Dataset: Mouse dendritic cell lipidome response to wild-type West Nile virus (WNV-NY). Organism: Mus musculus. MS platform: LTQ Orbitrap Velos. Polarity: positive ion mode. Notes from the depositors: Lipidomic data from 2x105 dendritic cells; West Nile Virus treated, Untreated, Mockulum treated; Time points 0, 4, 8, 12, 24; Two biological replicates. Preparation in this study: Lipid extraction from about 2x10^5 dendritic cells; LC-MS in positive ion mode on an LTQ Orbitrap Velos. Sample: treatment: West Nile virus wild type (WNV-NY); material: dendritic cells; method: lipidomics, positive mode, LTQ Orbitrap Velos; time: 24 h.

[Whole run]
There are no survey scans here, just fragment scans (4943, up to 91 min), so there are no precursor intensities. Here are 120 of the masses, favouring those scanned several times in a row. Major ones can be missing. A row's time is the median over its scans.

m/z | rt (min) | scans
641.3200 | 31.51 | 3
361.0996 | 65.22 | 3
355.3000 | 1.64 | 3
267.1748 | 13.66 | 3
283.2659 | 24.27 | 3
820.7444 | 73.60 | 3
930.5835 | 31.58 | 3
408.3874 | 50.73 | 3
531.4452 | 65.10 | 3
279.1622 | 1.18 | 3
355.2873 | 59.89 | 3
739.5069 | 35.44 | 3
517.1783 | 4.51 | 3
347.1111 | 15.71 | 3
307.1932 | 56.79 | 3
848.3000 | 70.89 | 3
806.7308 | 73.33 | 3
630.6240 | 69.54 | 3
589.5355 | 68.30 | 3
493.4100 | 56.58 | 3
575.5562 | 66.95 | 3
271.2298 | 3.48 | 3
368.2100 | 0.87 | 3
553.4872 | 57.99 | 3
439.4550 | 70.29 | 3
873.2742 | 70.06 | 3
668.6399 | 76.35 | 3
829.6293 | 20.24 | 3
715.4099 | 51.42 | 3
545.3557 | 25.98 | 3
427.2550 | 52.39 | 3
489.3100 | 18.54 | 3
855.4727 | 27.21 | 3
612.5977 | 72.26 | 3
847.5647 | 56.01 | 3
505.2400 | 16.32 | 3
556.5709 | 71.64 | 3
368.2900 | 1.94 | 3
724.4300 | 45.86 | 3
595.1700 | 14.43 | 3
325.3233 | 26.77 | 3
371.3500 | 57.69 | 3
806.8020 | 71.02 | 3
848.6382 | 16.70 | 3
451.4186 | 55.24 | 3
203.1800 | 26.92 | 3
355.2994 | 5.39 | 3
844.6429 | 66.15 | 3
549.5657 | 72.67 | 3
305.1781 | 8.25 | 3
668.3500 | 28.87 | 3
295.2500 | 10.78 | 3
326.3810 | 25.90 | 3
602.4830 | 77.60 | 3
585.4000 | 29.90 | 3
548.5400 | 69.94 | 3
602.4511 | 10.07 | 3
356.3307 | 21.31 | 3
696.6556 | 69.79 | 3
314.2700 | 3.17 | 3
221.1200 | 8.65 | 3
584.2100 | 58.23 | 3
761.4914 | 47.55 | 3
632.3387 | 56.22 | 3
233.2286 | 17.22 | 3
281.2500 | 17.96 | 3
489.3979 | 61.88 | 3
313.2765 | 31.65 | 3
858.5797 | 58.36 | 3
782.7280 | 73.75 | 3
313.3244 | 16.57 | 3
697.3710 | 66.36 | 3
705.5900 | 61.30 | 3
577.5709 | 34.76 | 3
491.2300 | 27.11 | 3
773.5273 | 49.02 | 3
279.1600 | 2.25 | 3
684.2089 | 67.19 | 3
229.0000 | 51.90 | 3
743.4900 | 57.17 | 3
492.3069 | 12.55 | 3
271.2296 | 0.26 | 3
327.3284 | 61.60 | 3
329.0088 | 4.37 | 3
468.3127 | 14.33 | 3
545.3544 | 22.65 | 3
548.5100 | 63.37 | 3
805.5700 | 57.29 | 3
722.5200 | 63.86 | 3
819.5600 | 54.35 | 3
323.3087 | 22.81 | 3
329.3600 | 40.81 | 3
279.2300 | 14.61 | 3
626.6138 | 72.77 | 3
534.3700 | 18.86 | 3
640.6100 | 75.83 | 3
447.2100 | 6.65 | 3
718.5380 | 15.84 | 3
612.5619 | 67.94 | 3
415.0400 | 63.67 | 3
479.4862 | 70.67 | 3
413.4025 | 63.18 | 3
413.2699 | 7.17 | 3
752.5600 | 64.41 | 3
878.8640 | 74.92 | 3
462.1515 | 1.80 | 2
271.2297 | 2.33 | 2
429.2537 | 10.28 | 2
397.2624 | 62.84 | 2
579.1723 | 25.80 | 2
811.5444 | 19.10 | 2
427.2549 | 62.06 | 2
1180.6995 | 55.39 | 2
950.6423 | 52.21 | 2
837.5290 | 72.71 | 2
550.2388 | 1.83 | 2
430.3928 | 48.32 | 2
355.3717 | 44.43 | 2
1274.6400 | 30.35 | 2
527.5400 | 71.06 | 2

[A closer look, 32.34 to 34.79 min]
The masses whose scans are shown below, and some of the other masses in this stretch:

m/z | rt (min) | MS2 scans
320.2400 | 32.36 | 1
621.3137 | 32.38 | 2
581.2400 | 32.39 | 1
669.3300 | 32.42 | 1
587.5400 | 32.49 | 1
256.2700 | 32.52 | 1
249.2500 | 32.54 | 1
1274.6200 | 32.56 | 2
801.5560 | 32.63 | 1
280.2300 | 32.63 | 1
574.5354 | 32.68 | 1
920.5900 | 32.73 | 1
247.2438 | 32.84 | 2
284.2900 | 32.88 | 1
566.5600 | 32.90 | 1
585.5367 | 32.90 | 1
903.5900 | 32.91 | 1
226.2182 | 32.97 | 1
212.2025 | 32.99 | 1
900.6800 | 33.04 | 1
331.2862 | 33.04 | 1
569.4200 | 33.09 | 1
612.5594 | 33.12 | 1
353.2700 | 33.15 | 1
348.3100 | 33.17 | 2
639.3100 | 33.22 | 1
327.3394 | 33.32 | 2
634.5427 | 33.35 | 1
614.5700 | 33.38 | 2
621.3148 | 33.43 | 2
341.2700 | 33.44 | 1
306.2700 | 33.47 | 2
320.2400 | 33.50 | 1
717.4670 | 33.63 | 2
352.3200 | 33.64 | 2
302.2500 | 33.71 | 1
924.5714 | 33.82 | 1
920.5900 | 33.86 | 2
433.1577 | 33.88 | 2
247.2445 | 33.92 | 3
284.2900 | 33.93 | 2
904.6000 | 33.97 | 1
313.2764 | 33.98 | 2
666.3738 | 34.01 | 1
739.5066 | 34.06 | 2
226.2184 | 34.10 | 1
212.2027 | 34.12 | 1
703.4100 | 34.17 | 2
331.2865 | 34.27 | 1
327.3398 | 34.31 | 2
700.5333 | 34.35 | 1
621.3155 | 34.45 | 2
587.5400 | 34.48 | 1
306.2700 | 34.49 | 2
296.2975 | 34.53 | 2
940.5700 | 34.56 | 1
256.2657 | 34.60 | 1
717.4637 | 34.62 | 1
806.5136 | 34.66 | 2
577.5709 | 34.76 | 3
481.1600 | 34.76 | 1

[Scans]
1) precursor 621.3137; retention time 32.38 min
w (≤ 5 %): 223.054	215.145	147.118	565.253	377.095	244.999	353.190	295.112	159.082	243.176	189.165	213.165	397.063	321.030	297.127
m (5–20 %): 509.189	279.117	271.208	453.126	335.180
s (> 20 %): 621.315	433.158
Likely formula C33H50O7P2 ([M+H]+, ion C33H51O7P2+). Likely class: Benzene and substituted derivatives.
Annotated peaks:
- 147.118 = C11H15+
- 159.082 = C11H11O+
- 189.165 = C14H21+
- 213.165 = C16H21+
- 215.145 = C15H19O+
- 223.054 = C11H12O3P+
- 243.176 = C17H23O+
- 244.999 = C5H11O7P2+
- 271.208 = C19H27O+
- 279.117 = C15H20O3P+
- 295.112 = C15H20O4P+
- 297.127 = C15H22O4P+
- 335.180 = C19H28O3P+
- 353.190 = C19H30O4P+
- 377.095 = C15H23O7P2+
- 397.063 = C17H19O7P2+
- 433.158 = C19H31O7P2+
- 453.126 = C21H27O7P2+
- 509.189 = C25H35O7P2+
- 565.253 = C29H43O7P2+ (loss of C4H8)
- 621.315 = precursor

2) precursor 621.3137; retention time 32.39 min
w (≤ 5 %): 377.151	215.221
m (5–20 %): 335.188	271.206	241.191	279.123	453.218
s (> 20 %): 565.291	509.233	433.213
The ion is C33H51O7P2+. This scan alone may not settle the call.

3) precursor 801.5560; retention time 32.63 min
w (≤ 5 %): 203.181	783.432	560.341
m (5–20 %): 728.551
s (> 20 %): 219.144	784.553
Ion formula probably C48H73N4O6+. This ion alone may not settle the call.

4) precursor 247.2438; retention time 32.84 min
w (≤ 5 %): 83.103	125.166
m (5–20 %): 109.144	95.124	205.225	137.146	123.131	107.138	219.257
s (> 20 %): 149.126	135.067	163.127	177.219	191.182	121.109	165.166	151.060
The ion is C18H31+. This scan alone may not settle the call. Some main peaks are unassigned, so the spectrum may be mixed.

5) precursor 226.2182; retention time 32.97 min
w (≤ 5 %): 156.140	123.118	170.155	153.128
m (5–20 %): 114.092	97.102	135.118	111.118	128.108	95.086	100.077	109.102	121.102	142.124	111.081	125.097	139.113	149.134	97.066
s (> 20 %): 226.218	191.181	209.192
The ion is C14H28NO+. Likely class: Fatty Acyls.
Annotated peaks:
- 95.086 = C7H11+
- 97.066 = C6H9O+
- 97.102 = C7H13+
- 100.077 = C5H10NO+
- 109.102 = C8H13+
- 111.081 = C7H11O+
- 111.118 = C8H15+
- 114.092 = C6H12NO+
- 121.102 = C9H13+
- 123.118 = C9H15+
- 125.097 = C8H13O+
- 128.108 = C7H14NO+ (loss of C7H14)
- 139.113 = C9H15O+ (loss of C5H13N)
- 142.124 = C8H16NO+ (loss of C6H12)
- 149.134 = C11H17+
- 153.128 = C10H17O+ (loss of C4H11N)
- 156.140 = C9H18NO+ (loss of C5H10)
- 170.155 = C10H20NO+ (loss of C4H8)
- 191.181 = C14H23+ (loss of H2O + NH3)
- 209.192 = C14H25O+ (loss of NH3)
- 226.218 = precursor

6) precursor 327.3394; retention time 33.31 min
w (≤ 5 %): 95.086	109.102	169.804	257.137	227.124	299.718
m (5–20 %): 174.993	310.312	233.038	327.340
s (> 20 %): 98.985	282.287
The ion is C20H43N2O+. This scan alone may not settle the call.

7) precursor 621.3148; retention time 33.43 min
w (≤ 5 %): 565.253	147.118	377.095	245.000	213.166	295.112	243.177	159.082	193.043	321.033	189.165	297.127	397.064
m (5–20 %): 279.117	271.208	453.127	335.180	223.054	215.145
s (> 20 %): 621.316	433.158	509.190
Likely formula C33H50O7P2 ([M+H]+, ion C33H51O7P2+). Likely class: Benzene and substituted derivatives.
Annotated peaks:
- 147.118 = C11H15+
- 159.082 = C11H11O+
- 189.165 = C14H21+
- 213.166 = C16H21+
- 215.145 = C15H19O+
- 223.054 = C11H12O3P+
- 243.177 = C17H23O+
- 245.000 = C5H11O7P2+
- 271.208 = C19H27O+
- 279.117 = C15H20O3P+
- 295.112 = C15H20O4P+
- 297.127 = C15H22O4P+
- 335.180 = C19H28O3P+
- 377.095 = C15H23O7P2+
- 397.064 = C17H19O7P2+
- 433.158 = C19H31O7P2+
- 453.127 = C21H27O7P2+
- 509.190 = C25H35O7P2+
- 565.253 = C29H43O7P2+ (loss of C4H8)
- 621.316 = precursor

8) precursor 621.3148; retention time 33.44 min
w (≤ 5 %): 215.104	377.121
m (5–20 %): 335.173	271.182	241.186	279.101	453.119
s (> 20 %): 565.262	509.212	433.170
The ion is C33H51O7P2+. This scan alone may not settle the call.

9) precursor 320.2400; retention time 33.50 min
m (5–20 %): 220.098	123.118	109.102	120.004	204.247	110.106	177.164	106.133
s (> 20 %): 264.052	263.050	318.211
Low-mass fragments fit 123.118 C9H15+, 109.102 C8H13+. No confident formula. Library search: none.

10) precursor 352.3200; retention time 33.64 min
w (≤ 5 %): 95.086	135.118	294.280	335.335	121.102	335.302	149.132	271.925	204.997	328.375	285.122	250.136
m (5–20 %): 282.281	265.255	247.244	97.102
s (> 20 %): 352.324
Low-mass fragments fit 135.118 C10H15+, 121.102 C9H13+, 97.102 C7H13+, 95.086 C7H11+. No confident formula. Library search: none.

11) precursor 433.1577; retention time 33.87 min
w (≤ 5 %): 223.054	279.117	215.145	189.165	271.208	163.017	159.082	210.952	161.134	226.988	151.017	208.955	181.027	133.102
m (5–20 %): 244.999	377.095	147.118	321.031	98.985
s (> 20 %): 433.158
Precursor loses C4H8 to 377.095. Low-mass fragments fit 161.134 C12H17+, 147.118 C11H15+. Tentative formulas, best first: C24H27NaO4P+, score 0.30. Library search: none.

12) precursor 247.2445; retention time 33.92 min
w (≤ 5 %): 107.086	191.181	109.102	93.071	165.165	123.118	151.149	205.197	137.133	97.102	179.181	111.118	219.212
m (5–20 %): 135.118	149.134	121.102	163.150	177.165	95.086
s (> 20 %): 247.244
The ion is C18H31+.
Annotated peaks:
- 93.071 = C7H9+
- 95.086 = C7H11+
- 97.102 = C7H13+
- 107.086 = C8H11+
- 109.102 = C8H13+
- 121.102 = C9H13+
- 123.118 = C9H15+
- 135.118 = C10H15+
- 137.133 = C10H17+
- 149.134 = C11H17+ (loss of C7H14)
- 151.149 = C11H19+ (loss of C7H12)
- 163.150 = C12H19+ (loss of C6H12)
- 165.165 = C12H21+ (loss of C6H10)
- 177.165 = C13H21+ (loss of C5H10)
- 179.181 = C13H23+ (loss of C5H8)
- 191.181 = C14H23+ (loss of C4H8)
- 205.197 = C15H25+ (loss of C3H6)
- 247.244 = precursor

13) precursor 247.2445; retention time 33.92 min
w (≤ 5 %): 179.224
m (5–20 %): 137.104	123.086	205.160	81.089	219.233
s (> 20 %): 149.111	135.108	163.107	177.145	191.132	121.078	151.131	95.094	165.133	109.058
The ion is C18H31+. This scan alone may not settle the call. Some main peaks are unassigned, so the spectrum may be mixed.

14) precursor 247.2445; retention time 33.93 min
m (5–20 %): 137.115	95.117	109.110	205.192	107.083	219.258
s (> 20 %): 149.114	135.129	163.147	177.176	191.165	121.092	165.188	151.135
The ion is C18H31+. This scan alone may not settle the call. Some main peaks are unassigned, so the spectrum may be mixed.

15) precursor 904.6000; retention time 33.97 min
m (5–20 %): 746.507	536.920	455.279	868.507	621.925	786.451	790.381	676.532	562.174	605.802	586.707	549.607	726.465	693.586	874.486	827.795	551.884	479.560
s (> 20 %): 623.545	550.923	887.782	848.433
Tentatively the lipid PI 38:4 (C47H83O13P, [M+NH4]+).

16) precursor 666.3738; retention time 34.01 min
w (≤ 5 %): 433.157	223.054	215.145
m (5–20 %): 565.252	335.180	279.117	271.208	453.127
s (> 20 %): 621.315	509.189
Precursor loses C2H7N to 621.315. Tentative formulas, best first: C35H58NO7P2+, score 0.44. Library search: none.

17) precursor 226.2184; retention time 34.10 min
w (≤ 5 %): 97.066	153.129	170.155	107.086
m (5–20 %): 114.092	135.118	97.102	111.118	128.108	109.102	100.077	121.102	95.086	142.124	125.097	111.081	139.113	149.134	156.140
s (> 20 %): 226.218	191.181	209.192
The ion is C14H28NO+. Likely class: Fatty Acyls.
Annotated peaks:
- 95.086 = C7H11+
- 97.066 = C6H9O+
- 97.102 = C7H13+
- 100.077 = C5H10NO+
- 107.086 = C8H11+
- 109.102 = C8H13+
- 111.081 = C7H11O+
- 111.118 = C8H15+
- 114.092 = C6H12NO+
- 121.102 = C9H13+
- 125.097 = C8H13O+
- 128.108 = C7H14NO+ (loss of C7H14)
- 139.113 = C9H15O+ (loss of C5H13N)
- 142.124 = C8H16NO+ (loss of C6H12)
- 149.134 = C11H17+
- 153.129 = C10H17O+ (loss of C4H11N)
- 156.140 = C9H18NO+ (loss of C5H10)
- 170.155 = C10H20NO+ (loss of C4H8)
- 191.181 = C14H23+ (loss of H2O + NH3)
- 209.192 = C14H25O+ (loss of NH3)
- 226.218 = precursor

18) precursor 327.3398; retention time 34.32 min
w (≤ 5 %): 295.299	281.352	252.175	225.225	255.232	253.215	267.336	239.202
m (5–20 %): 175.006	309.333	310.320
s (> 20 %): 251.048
The ion is C20H43N2O+. This scan alone may not settle the call. Some main peaks are unassigned, so the spectrum may be mixed.

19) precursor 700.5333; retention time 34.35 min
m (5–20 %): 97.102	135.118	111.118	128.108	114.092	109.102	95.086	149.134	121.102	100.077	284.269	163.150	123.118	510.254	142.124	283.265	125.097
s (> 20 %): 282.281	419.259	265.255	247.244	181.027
Tentative formulas, best first: C39H75NO7P+, score 0.84. The first would be C39H74NO7P as [M+H]+. Under C39H75NO7P+: assigned ions: 419.259 C21H40O6P+, 283.265 C18H35O2+, 282.281 C18H36NO+, 265.255 C18H33O+, 247.244 C18H31+, 181.027 C5H10O5P+, 163.150 C12H19+, 149.134 C11H17+, 142.124 C8H16NO+, 135.118 C10H15+, 128.108 C7H14NO+, 125.097 C8H13O+, 123.118 C9H15+, 121.102 C9H13+, 114.092 C6H12NO+, 111.118 C8H15+, 109.102 C8H13+, 100.077 C5H10NO+, 97.102 C7H13+, 95.086 C7H11+. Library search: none.

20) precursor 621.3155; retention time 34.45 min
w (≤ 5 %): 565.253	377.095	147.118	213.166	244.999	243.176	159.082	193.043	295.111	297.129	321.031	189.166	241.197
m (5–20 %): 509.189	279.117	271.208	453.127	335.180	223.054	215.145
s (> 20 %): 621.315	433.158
Likely formula C33H50O7P2 ([M+H]+, ion C33H51O7P2+). Likely class: Benzene and substituted derivatives.
Annotated peaks:
- 147.118 = C11H15+
- 159.082 = C11H11O+
- 189.166 = C14H21+
- 213.166 = C16H21+
- 215.145 = C15H19O+
- 223.054 = C11H12O3P+
- 241.197 = C18H25+
- 243.176 = C17H23O+
- 244.999 = C5H11O7P2+
- 271.208 = C19H27O+
- 279.117 = C15H20O3P+
- 295.111 = C15H20O4P+
- 297.129 = C22H17O+
- 321.031 = C11H15O7P2+
- 335.180 = C19H28O3P+
- 377.095 = C15H23O7P2+
- 433.158 = C19H31O7P2+
- 453.127 = C21H27O7P2+
- 509.189 = C25H35O7P2+
- 565.253 = C29H43O7P2+ (loss of C4H8)
- 621.315 = precursor

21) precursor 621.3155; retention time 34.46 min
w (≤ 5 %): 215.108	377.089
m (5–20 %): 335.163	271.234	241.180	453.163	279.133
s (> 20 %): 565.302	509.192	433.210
The ion is C33H51O7P2+. This scan alone may not settle the call. Some main peaks are unassigned, so the spectrum may be mixed.

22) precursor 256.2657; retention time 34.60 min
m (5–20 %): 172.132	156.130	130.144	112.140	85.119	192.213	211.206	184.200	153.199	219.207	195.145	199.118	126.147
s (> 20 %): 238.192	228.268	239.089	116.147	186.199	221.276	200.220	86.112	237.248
Ion formula probably C16H34NO+.

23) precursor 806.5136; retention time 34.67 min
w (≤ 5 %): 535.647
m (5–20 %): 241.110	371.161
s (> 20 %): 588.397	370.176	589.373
Likely formula C48H69N3O6 ([M+Na]+, ion C48H69N3NaO6+). Likely class: Benzene and substituted derivatives. This scan alone may not settle the call.
Annotated peaks:
- 370.176 = C18H25N3NaO4+
- 371.161 = C18H24N2NaO5+
- 588.397 = C38H51N3NaO+
- 589.373 = C41H49O3+

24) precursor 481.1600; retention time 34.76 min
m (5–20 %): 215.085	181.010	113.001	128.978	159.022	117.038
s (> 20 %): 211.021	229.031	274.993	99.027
Tentative formulas, best first: C27H26N2NaO3S+, score 0.19. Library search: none.

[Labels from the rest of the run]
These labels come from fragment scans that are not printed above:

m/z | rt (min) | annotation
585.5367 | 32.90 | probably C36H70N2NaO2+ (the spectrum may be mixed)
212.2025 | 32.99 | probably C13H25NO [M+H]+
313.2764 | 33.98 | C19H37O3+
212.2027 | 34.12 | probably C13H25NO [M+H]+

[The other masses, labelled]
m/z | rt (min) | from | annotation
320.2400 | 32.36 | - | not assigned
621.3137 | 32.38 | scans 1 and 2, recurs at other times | probably C33H50O7P2 [M+H]+ (perhaps background, or a peak's tail)
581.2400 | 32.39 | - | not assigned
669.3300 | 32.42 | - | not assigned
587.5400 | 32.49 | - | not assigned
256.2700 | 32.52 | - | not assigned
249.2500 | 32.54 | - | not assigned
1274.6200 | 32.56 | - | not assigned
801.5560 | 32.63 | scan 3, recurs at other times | tentatively C48H73N4O6+ (perhaps background, or a peak's tail)
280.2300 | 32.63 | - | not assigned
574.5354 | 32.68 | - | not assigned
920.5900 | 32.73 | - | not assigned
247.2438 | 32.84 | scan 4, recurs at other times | probably C18H31+ (the spectrum may be mixed) (perhaps background, or a peak's tail)
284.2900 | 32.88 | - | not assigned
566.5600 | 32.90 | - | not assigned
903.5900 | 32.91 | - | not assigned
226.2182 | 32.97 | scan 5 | C14H28NO+
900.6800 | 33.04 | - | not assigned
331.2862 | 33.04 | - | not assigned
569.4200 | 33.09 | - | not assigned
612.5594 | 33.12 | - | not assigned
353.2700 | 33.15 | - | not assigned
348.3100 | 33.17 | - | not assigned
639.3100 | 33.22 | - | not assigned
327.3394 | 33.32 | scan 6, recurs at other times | probably C20H43N2O+ (perhaps background, or a peak's tail)
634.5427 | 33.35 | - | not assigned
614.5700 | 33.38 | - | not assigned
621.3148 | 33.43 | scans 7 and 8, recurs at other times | probably C33H50O7P2 [M+H]+ (perhaps background, or a peak's tail)
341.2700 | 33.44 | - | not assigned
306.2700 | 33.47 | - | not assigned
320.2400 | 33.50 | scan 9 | not assigned
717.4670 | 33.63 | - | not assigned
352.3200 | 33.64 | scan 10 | not assigned
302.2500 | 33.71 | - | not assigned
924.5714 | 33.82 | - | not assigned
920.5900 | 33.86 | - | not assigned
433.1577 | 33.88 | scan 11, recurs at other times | not assigned (perhaps background, or a peak's tail)
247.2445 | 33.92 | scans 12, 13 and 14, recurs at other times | C18H31+ (perhaps background, or a peak's tail)
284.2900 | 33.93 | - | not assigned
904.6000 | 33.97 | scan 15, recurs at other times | tentatively PI 38:4, C47H83O13P [M+NH4]+ (perhaps background, or a peak's tail)
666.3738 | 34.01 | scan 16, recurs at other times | not assigned (perhaps background, or a peak's tail)
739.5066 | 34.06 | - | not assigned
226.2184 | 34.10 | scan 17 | C14H28NO+
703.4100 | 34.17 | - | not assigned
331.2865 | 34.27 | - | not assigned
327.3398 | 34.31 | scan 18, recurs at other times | probably C20H43N2O+ (the spectrum may be mixed) (perhaps background, or a peak's tail)
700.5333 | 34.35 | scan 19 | not assigned
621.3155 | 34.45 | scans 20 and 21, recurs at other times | probably C33H50O7P2 [M+H]+ (perhaps background, or a peak's tail)
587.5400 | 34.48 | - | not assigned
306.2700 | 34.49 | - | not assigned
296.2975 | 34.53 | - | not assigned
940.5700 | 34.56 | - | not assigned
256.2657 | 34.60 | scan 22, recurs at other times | tentatively C16H34NO+ (perhaps background, or a peak's tail)
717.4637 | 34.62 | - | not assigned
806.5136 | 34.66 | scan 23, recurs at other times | probably C48H69N3O6 [M+Na]+ (perhaps background, or a peak's tail)
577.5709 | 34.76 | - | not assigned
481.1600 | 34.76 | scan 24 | not assigned